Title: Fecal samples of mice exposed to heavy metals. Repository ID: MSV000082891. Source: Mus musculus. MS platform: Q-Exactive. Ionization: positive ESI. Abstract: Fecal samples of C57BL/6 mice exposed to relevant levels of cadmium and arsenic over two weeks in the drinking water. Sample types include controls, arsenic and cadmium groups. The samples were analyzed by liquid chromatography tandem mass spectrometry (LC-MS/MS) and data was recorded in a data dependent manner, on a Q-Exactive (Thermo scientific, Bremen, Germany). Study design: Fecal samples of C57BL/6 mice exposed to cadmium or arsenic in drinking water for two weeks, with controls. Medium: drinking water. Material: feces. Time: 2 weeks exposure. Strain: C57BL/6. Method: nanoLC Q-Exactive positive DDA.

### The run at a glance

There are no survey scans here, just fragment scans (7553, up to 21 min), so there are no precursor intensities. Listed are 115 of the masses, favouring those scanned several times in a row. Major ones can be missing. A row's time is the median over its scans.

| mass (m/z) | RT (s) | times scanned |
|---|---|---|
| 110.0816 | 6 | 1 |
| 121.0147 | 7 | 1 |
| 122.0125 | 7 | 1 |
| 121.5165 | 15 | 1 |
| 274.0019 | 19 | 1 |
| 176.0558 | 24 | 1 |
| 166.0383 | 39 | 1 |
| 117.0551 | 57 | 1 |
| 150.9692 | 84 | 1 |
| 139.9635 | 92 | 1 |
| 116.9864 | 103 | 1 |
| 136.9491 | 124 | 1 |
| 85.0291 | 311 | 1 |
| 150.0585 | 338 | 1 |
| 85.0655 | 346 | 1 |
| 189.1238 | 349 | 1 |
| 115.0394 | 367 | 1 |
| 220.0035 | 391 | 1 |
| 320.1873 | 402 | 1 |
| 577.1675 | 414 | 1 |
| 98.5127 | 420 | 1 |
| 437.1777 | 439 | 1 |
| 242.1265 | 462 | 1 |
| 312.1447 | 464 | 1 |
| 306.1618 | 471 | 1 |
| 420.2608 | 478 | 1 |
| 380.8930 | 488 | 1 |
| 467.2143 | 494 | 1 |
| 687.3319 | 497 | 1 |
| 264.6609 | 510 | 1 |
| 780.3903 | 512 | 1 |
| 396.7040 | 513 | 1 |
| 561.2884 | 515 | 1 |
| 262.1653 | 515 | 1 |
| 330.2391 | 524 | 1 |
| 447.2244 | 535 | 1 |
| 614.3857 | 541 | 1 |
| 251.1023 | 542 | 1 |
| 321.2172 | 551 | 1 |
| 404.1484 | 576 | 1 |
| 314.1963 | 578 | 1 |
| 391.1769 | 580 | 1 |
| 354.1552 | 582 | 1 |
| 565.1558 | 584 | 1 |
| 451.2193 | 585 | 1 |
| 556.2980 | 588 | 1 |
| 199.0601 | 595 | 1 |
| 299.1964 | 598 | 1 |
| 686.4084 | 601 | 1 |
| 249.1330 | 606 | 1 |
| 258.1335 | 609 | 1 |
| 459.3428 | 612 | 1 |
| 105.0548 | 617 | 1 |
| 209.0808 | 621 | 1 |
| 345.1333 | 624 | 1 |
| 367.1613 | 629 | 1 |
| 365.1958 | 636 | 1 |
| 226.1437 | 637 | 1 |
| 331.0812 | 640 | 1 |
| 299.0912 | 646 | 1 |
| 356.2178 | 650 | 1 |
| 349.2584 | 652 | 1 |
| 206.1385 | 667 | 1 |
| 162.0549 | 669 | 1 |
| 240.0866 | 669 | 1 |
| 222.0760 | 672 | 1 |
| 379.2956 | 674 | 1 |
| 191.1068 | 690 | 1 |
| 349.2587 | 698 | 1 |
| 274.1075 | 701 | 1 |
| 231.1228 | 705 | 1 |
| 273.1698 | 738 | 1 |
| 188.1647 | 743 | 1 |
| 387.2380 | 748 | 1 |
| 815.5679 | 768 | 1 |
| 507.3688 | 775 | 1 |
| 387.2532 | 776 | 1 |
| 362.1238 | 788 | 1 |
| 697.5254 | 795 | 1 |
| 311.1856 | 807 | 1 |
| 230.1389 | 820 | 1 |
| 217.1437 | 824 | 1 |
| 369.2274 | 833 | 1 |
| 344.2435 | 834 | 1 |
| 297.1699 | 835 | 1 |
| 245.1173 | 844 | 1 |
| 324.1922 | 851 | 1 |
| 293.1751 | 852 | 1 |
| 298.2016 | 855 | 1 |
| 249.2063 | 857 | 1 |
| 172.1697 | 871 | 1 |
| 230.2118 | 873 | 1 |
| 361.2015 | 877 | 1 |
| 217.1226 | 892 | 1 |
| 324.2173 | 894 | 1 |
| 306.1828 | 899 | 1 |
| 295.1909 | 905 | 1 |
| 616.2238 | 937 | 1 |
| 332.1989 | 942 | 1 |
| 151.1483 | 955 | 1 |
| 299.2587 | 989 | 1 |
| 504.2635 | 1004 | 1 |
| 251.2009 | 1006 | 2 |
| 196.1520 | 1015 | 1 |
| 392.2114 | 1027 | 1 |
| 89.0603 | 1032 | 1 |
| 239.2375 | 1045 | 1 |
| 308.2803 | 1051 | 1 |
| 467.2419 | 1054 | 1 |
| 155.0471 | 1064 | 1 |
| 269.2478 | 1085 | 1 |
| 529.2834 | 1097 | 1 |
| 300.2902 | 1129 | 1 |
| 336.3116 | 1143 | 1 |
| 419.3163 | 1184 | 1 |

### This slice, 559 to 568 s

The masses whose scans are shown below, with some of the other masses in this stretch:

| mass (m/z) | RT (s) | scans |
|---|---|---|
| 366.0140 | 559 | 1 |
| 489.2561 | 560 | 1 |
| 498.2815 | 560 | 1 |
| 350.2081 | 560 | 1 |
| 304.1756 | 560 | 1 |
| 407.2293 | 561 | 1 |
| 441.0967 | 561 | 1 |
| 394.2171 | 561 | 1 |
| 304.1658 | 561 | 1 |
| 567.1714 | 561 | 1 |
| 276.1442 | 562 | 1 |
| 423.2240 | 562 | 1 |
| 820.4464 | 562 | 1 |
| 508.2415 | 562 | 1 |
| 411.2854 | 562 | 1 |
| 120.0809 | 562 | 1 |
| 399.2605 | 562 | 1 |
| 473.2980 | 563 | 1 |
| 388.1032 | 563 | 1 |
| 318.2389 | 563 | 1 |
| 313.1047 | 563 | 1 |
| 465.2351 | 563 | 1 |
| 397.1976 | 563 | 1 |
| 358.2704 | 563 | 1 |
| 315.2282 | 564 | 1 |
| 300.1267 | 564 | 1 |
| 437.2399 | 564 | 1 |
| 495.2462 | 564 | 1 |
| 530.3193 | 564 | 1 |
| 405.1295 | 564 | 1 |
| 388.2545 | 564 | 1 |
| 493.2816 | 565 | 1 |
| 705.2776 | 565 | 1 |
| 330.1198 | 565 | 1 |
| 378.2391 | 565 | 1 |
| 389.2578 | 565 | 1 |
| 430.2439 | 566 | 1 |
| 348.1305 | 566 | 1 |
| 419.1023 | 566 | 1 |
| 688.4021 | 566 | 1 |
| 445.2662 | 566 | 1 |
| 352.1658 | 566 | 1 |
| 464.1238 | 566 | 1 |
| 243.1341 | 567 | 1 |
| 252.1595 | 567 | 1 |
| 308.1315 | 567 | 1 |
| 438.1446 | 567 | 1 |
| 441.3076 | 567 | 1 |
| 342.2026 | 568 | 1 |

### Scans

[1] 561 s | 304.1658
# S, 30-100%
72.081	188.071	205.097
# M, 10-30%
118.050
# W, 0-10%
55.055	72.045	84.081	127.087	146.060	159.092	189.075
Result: Val-trp, C16H21N3O3, [M+H]+, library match (level 2). SMILES CC(C)C(N)C(=O)NC(Cc1c[nH]c2ccccc12)C(=O)O. (Organic acids and derivatives / Carboxylic acids and derivatives).
Peak formulas, by exact mass:
  205.097 C11H13N2O2+ from *NC(Cc1c[nH]c2ccccc12)C(=O)O
  188.071 C11H10NO2+ from *C(Cc1c[nH]c2ccccc12)C(=O)O
  159.092 C10H11N2+ tryptophan immonium
  146.060 C9H8NO+
  127.087 C6H11N2O+
  84.081 C5H10N+
  72.081 C4H10N+ valine immonium
  55.055 C4H7+

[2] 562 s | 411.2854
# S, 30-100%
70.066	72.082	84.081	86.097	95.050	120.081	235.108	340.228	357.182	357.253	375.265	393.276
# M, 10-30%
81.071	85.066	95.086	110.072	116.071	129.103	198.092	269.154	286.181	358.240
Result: Composition C22H39N2O5+; not identified further. This scan alone may not settle the call. Confidence 0.94.
Peak formulas, by exact mass:
  393.276 C22H37N2O4+ loss of H2O
  375.265 C22H35N2O3+ loss of 2 H2O
  358.240 C22H32NO3+ loss of 2 H2O + NH3
  340.228 C22H30NO2+
  198.092 C13H12NO+
  129.103 C6H13N2O+
  120.081 C8H10N+
  116.071 C5H10NO2+
  95.086 C7H11+
  95.050 C6H7O+
  86.097 C5H12N+
  85.066 C5H9O+
  84.081 C5H10N+
  81.071 C6H9+
  72.082 C4H10N+
  70.066 C4H8N+

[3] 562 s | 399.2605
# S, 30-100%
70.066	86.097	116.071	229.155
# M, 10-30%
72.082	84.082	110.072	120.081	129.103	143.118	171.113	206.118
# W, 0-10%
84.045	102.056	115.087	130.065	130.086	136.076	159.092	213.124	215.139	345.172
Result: C19H35N4O5+; most likely C19H34N4O5 as [M+H]+. No structure assigned. Confidence 0.96. Likely class: Polypeptides.
Ranked candidates for C19H34N4O5 [M+H]+:
  CCC(C)C(NC(=O)CN)C(=O)NC(C(=O)N1CCCC1C(=O)O)C(C)CC (in silico), p=7%
  CCC(C)C(NC(=O)CN)C(=O)NC(CC(C)C)C(=O)N1CCCC1C(=O)O (in silico), p=6%
  other, p=87%
Peak formulas, by exact mass:
  229.155 C11H21N2O3+
  215.139 C10H19N2O3+
  213.124 C10H17N2O3+
  206.118 C12H16NO2+
  171.113 C8H15N2O2+
  159.092 C10H11N2+
  143.118 C7H15N2O+
  130.086 C6H12NO2+
  130.065 C9H8N+
  129.103 C6H13N2O+
  120.081 C8H10N+
  116.071 C5H10NO2+
  115.087 C5H11N2O+
  110.072 C5H8N3+
  102.056 C4H8NO2+
  86.097 C5H12N+
  84.082 C5H10N+
  84.045 C4H6NO+
  72.082 C4H10N+
  70.066 C4H8N+

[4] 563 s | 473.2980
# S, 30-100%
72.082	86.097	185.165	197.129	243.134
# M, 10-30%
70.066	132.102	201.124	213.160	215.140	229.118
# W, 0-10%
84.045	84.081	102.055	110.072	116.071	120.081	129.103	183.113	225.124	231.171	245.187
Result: Composition C22H41N4O7+; not identified further. Confidence 0.99.
Peak formulas, by exact mass:
  243.134 C11H19N2O4+
  229.118 C10H17N2O4+
  225.124 C11H17N2O3+
  215.140 C10H19N2O3+
  213.160 C11H21N2O2+
  201.124 C9H17N2O3+
  197.129 C10H17N2O2+
  185.165 C10H21N2O+
  132.102 C6H14NO2+
  129.103 C6H13N2O+
  116.071 C5H10NO2+
  102.055 C4H8NO2+
  86.097 C5H12N+
  84.081 C5H10N+
  84.045 C4H6NO+
  72.082 C4H10N+
  70.066 C4H8N+

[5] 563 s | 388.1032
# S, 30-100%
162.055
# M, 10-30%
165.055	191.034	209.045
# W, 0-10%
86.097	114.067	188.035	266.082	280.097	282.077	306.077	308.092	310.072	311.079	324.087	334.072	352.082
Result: C19H18NO8+; most likely C19H17NO8 as [M+H]+. No structure assigned. Confidence 0.93.
Peak formulas, by exact mass:
  352.082 C19H14NO6+ loss of 2 H2O
  334.072 C19H12NO5+ loss of 3 H2O
  324.087 C18H14NO5+ loss of CH2O2 + H2O
  310.072 C17H12NO5+ loss of C2H6O3
  308.092 C18H14NO4+ loss of CH4O4
  306.077 C18H12NO4+
  282.077 C16H12NO4+
  209.045 C10H9O5+
  191.034 C10H7O4+
  188.035 C10H6NO3+
  165.055 C9H9O3+
  162.055 C9H8NO2+

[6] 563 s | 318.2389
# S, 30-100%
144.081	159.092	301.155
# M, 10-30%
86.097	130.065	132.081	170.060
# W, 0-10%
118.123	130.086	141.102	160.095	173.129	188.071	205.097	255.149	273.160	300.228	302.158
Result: C15H32N3O4+; most likely C15H31N3O4 as [M+H]+. No structure assigned. This scan alone may not settle the call. Confidence 0.81.
Peak formulas, by exact mass:
  173.129 C8H17N2O2+
  159.092 C10H11N2+
  144.081 C10H10N+
  132.081 C9H10N+
  130.086 C6H12NO2+
  130.065 C9H8N+
  118.123 C6H16NO+
  86.097 C5H12N+

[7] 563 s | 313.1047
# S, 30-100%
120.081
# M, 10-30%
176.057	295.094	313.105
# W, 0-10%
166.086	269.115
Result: Losses from the precursor: H2O to 295.094. By mass alone: 120.081 C8H10N+. Formula candidates: C13H17N2O7+, score 0.10.

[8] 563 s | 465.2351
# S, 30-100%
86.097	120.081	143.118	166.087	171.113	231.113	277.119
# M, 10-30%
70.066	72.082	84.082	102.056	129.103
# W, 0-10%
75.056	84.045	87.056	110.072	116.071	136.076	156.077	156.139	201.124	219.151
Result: C22H33N4O7+; most likely C22H32N4O7 as [M+H]+. No structure assigned. Confidence 0.99. Likely class: Polypeptides.
Ranked candidates for C22H32N4O7 [M+H]+:
  CCC(C)C(NC(=O)CN)C(=O)NC(CCC(=O)O)C(=O)NC(Cc1ccccc1)C(=O)O (in silico), p=6%
  CC(C)CC(NC(=O)CN)C(=O)NC(CCC(=O)O)C(=O)NC(Cc1ccccc1)C(=O)O (in silico), p=4%
  other, p=90%
Peak formulas, by exact mass:
  277.119 C14H17N2O4+
  231.113 C13H15N2O2+
  201.124 C9H17N2O3+
  171.113 C8H15N2O2+
  166.087 C9H12NO2+
  156.139 C9H18NO+
  156.077 C6H10N3O2+
  143.118 C7H15N2O+
  136.076 C8H10NO+
  129.103 C6H13N2O+
  120.081 C8H10N+
  116.071 C5H10NO2+
  110.072 C5H8N3+
  102.056 C4H8NO2+
  87.056 C3H7N2O+
  86.097 C5H12N+
  84.082 C5H10N+
  84.045 C4H6NO+
  75.056 C2H7N2O+
  72.082 C4H10N+
  70.066 C4H8N+

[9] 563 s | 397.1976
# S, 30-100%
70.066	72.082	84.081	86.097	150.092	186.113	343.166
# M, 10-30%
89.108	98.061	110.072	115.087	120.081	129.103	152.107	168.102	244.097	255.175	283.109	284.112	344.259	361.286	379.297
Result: C19H29N2O7+; most likely C19H28N2O7 as [M+H]+. No structure assigned. This scan alone may not settle the call. Confidence 0.85.
Peak formulas, by exact mass:
  343.166 C19H23N2O4+ loss of 3 H2O
  283.109 C16H15N2O3+
  255.175 C18H23O+
  186.113 C9H16NO3+
  168.102 C9H14NO2+
  152.107 C9H14NO+
  150.092 C9H12NO+
  129.103 C6H13N2O+
  120.081 C8H10N+
  115.087 C5H11N2O+
  98.061 C5H8NO+
  89.108 C4H13N2+
  86.097 C5H12N+
  84.081 C5H10N+
  72.082 C4H10N+
  70.066 C4H8N+

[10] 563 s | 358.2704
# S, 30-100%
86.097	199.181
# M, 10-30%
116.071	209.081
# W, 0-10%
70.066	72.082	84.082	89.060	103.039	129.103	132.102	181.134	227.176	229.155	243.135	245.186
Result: C18H36N3O4+; most likely C18H35N3O4 as [M+H]+. No structure assigned. Confidence 0.95.
Ranked candidates for C18H35N3O4 [M+H]+:
  Leu-leu-leu, CC(C)CC(N)C(=O)NC(CC(C)C)C(=O)NC(CC(C)C)C(=O)O, p=15%
  Ile-Ile-Ile, CCC(C)C(N)C(=O)NC(C(=O)NC(C(=O)O)C(C)CC)C(C)CC, p=4%
  other, p=81%
Peak formulas, by exact mass:
  245.186 C12H25N2O3+
  227.176 C12H23N2O2+
  199.181 C11H23N2O+
  116.071 C5H10NO2+
  86.097 C5H12N+
  84.082 C5H10N+
  72.082 C4H10N+
  70.066 C4H8N+

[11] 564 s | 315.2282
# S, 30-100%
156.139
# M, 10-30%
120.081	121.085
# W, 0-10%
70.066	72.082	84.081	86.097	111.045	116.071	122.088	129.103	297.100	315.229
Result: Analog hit: H-Leu-Ile-OH | CCC(C)C(NC(=O)C(N)CC(C)C)C(=O)O | [M+H]+ | delta +70.0419 | +C4H6O. (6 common, 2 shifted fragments) Formula C16H30N2O4, [M+H]+. The scaffold is a hypothesis.
Peak formulas, by exact mass:
  315.229 precursor
  156.139 C9H18NO+
  129.103 C6H13N2O+
  120.081 C8H10N+
  116.071 C5H10NO2+
  86.097 C5H12N+
  84.081 C5H10N+
  72.082 C4H10N+
  70.066 C4H8N+

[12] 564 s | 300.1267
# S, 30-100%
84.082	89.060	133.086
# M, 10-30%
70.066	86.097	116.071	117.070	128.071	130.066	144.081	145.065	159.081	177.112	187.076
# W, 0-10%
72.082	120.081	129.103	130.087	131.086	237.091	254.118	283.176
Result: Ion formula probably C14H22NO4S+. Confidence 0.78.
Peak formulas, by exact mass:
  187.076 C12H11O2+
  159.081 C11H11O+
  145.065 C10H9O+
  144.081 C10H10N+
  131.086 C10H11+
  130.087 C6H12NO2+
  130.066 C9H8N+
  128.071 C6H10NO2+
  120.081 C8H10N+
  117.070 C9H9+
  116.071 C5H10NO2+
  86.097 C5H12N+
  84.082 C5H10N+
  72.082 C4H10N+
  70.066 C4H8N+

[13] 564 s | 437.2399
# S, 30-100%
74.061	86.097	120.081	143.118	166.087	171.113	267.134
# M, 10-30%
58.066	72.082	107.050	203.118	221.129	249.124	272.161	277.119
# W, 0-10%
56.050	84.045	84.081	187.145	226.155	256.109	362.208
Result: C21H33N4O6+; most likely C21H32N4O6 as [M+H]+. No structure assigned. Confidence 1.00. Likely class: Polypeptides.
Peak formulas, by exact mass:
  362.208 C19H28N3O4+ loss of C2H5NO2
  277.119 C14H17N2O4+
  272.161 C12H22N3O4+
  267.134 C13H19N2O4+
  249.124 C13H17N2O3+
  226.155 C11H20N3O2+
  221.129 C12H17N2O2+
  203.118 C12H15N2O+
  187.145 C9H19N2O2+
  171.113 C8H15N2O2+
  166.087 C9H12NO2+
  143.118 C7H15N2O+
  120.081 C8H10N+
  107.050 C7H7O+
  86.097 C5H12N+
  84.081 C5H10N+
  84.045 C4H6NO+
  74.061 C3H8NO+
  72.082 C4H10N+
  58.066 C3H8N+
  56.050 C3H6N+

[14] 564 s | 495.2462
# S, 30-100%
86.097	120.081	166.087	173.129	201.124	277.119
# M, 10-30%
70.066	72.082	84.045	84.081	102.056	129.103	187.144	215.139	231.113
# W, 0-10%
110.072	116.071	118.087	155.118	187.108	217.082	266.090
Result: C23H35N4O8+; most likely C23H34N4O8 as [M+H]+. No structure assigned. Confidence 0.98. Likely class: Polypeptides.
Peak formulas, by exact mass:
  277.119 C14H17N2O4+
  231.113 C13H15N2O2+
  217.082 C8H13N2O5+
  215.139 C10H19N2O3+
  201.124 C9H17N2O3+
  187.144 C9H19N2O2+
  187.108 C8H15N2O3+
  173.129 C8H17N2O2+
  166.087 C9H12NO2+
  155.118 C8H15N2O+
  129.103 C6H13N2O+
  120.081 C8H10N+
  118.087 C5H12NO2+
  116.071 C5H10NO2+
  110.072 C5H8N3+
  102.056 C4H8NO2+
  86.097 C5H12N+
  84.081 C5H10N+
  84.045 C4H6NO+
  72.082 C4H10N+
  70.066 C4H8N+

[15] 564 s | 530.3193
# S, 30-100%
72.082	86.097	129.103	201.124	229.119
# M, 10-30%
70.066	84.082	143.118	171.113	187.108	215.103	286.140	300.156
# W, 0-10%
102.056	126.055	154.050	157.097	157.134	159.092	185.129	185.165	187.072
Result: C24H44N5O8+; most likely C24H43N5O8 as [M+H]+. No structure assigned. Confidence 0.93.
Peak formulas, by exact mass:
  300.156 C13H22N3O5+
  286.140 C12H20N3O5+
  229.119 C10H17N2O4+
  215.103 C9H15N2O4+
  201.124 C9H17N2O3+
  187.108 C8H15N2O3+
  187.072 C7H11N2O4+
  185.165 C10H21N2O+
  185.129 C9H17N2O2+
  171.113 C8H15N2O2+
  159.092 C10H11N2+
  157.134 C8H17N2O+
  157.097 C7H13N2O2+
  154.050 C7H8NO3+
  143.118 C7H15N2O+
  129.103 C6H13N2O+
  126.055 C6H8NO2+
  102.056 C4H8NO2+
  86.097 C5H12N+
  84.082 C5H10N+
  72.082 C4H10N+
  70.066 C4H8N+

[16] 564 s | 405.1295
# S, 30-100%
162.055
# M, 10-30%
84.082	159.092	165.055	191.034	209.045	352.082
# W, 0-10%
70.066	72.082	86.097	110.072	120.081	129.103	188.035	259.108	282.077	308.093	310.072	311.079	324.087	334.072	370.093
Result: Comes out with scan 5, and together they fit one molecule, C19H17NO8, as [M+H]+ there and [M+NH4]+ here. The ion is then C19H21N2O8+.
Peak formulas, by exact mass:
  370.093 C19H16NO7+ loss of H2O + NH3
  352.082 C19H14NO6+ loss of 2 H2O + NH3
  334.072 C19H12NO5+
  324.087 C18H14NO5+
  310.072 C17H12NO5+
  308.093 C18H14NO4+
  282.077 C16H12NO4+
  259.108 C14H15N2O3+
  209.045 C10H9O5+
  191.034 C10H7O4+
  165.055 C9H9O3+
  162.055 C9H8NO2+
  159.092 C10H11N2+
  129.103 C6H13N2O+
  120.081 C8H10N+
  86.097 C5H12N+
  84.082 C5H10N+
  72.082 C4H10N+
  70.066 C4H8N+

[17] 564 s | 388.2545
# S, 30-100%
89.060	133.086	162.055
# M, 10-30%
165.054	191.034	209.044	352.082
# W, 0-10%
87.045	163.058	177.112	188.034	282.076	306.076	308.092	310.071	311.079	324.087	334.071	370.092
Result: Composition C16H38NO9+; not identified further. Confidence 0.98. Likely class: Organooxygen compounds. This scan alone may not settle the call.
Peak formulas, by exact mass:
  177.112 C8H17O4+
  165.054 C9H9O3+
  162.055 C9H8NO2+
  133.086 C6H13O3+
  89.060 C4H9O2+

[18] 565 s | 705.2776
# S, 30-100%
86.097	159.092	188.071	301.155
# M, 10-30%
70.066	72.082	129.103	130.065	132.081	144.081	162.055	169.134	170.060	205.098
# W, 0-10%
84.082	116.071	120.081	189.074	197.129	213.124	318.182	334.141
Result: By mass alone: 159.092 C10H11N2+, 144.081 C10H10N+, 132.081 C9H10N+, 130.065 C9H8N+, 120.081 C8H10N+, 116.071 C5H10NO2+, 86.097 C5H12N+, 84.082 C5H10N+, 72.082 C4H10N+, 70.066 C4H8N+.

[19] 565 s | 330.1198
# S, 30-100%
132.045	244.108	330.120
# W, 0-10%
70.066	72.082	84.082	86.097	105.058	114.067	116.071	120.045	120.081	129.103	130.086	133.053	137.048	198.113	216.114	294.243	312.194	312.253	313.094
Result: By mass alone: 86.097 C5H12N+, 84.082 C5H10N+, 70.066 C4H8N+.

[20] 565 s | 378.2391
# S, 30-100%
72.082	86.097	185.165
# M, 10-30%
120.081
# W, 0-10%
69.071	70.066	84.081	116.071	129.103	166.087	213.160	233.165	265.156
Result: C20H32N3O4+; most likely C20H31N3O4 as [M+H]+. No structure assigned. Confidence 0.99. Likely class: Polypeptides.
Ranked candidates for C20H31N3O4 [M+H]+:
  Val-Leu-Phe, CC(C)CC(NC(=O)C(N)C(C)C)C(=O)NC(Cc1ccccc1)C(=O)O, p=19%
  Val-Ile-Phe, CCC(C)C(NC(=O)C(N)C(C)C)C(=O)NC(Cc1ccccc1)C(=O)O, p=8%
  other, p=73%
Peak formulas, by exact mass:
  233.165 C14H21N2O+
  213.160 C11H21N2O2+
  185.165 C10H21N2O+
  166.087 C9H12NO2+
  120.081 C8H10N+
  86.097 C5H12N+
  72.082 C4H10N+
  70.066 C4H8N+

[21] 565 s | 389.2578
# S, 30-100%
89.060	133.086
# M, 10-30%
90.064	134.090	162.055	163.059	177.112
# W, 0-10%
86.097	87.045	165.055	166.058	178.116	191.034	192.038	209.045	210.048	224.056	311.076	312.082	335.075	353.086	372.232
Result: Composition C16H38NO9+; not identified further. Confidence 0.94. Likely class: Organooxygen compounds. The selected precursor is its M+1 isotope peak.

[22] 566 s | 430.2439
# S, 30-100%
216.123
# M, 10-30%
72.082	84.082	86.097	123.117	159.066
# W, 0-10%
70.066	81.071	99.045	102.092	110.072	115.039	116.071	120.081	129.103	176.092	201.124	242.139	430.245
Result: Ion formula probably C21H36NO8+. Confidence 0.58.
Ranked candidates for C21H35NO8 [M+H]+:
  CC1(C)CC(OC(=O)CCCC(=O)O)CC(C)(C)N1CCOC(=O)CCCC(=O)O (in silico), p=14%
  other, p=86%
Peak formulas, by exact mass:
  430.245 precursor
  242.139 C12H20NO4+
  216.123 C10H18NO4+
  176.092 C7H14NO4+
  159.066 C7H11O4+
  123.117 C9H15+
  115.039 C5H7O3+
  102.092 C5H12NO+
  86.097 C5H12N+
  84.082 C5H10N+
  81.071 C6H9+
  72.082 C4H10N+
  70.066 C4H8N+

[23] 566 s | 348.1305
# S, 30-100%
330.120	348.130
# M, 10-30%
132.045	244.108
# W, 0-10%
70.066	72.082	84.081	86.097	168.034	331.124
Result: Elutes with scan 1, and the two masses fit one molecule, C16H21N3O3, as [M+H]+ there and [M+2Na-H]+ here. Without that clue: Losses from the precursor: H2O to 330.120.

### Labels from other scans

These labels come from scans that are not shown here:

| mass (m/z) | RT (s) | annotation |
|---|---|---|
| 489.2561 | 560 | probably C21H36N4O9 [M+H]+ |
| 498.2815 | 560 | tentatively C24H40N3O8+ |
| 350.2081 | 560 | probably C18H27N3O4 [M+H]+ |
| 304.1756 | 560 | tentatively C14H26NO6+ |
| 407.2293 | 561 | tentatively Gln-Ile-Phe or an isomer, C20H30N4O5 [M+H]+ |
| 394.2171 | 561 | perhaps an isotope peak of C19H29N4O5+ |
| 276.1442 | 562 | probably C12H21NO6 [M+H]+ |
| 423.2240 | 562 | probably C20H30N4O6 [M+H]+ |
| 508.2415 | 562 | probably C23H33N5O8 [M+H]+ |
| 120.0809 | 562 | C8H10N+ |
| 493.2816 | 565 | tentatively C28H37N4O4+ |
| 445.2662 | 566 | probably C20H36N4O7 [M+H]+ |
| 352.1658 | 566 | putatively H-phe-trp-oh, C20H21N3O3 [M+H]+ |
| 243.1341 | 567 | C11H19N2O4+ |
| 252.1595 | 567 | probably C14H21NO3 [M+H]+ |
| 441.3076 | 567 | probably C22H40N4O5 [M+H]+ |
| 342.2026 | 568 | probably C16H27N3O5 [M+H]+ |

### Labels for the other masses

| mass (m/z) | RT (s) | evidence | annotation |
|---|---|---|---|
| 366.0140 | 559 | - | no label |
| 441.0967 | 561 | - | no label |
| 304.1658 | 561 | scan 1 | putatively Val-trp, C16H21N3O3 [M+H]+ |
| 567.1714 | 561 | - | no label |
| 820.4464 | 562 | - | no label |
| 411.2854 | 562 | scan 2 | probably C22H39N2O5+ |
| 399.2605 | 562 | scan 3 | probably C19H34N4O5 [M+H]+ |
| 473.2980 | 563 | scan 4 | C22H41N4O7+ |
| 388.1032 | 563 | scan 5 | probably C19H17NO8 [M+H]+ |
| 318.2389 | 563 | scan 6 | probably C15H31N3O4 [M+H]+ |
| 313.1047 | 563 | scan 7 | no label |
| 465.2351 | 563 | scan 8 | probably C22H32N4O7 [M+H]+ |
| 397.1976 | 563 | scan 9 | probably C19H28N2O7 [M+H]+ |
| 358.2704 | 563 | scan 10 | probably C18H35N3O4 [M+H]+ |
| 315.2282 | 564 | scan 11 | probably C16H30N2O4 [M+H]+ |
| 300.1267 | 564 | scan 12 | tentatively C14H22NO4S+ |
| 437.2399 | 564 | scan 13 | probably C21H32N4O6 [M+H]+ |
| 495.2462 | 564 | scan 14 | probably C23H34N4O8 [M+H]+ |
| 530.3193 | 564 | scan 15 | probably C24H43N5O8 [M+H]+ |
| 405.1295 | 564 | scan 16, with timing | probably [M+NH4]+ of the molecule that gives 388.1032 (C19H17NO8) |
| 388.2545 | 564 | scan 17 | probably C16H38NO9+ |
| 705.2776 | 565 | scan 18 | no label |
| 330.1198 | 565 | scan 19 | no label |
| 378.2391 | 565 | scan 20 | probably C20H31N3O4 [M+H]+ |
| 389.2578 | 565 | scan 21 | perhaps an isotope peak of C16H38NO9+ |
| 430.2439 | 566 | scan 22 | tentatively C21H36NO8+ |
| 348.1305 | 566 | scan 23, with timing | probably [M+2Na-H]+ of the molecule that gives 304.1658 (putatively Val-trp) |
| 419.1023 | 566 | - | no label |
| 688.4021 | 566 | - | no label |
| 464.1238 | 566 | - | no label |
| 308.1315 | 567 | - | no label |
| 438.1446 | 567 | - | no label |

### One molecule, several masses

- At 561 s, 2 masses probably come from one molecule, putatively Val-trp (C16H21N3O3): 304.1658 [M+H]+ and 348.1305 [M+2Na-H]+.
- At 563 s, 2 masses probably come from one molecule, C19H17NO8: 388.1032 [M+H]+ and 405.1295 [M+NH4]+.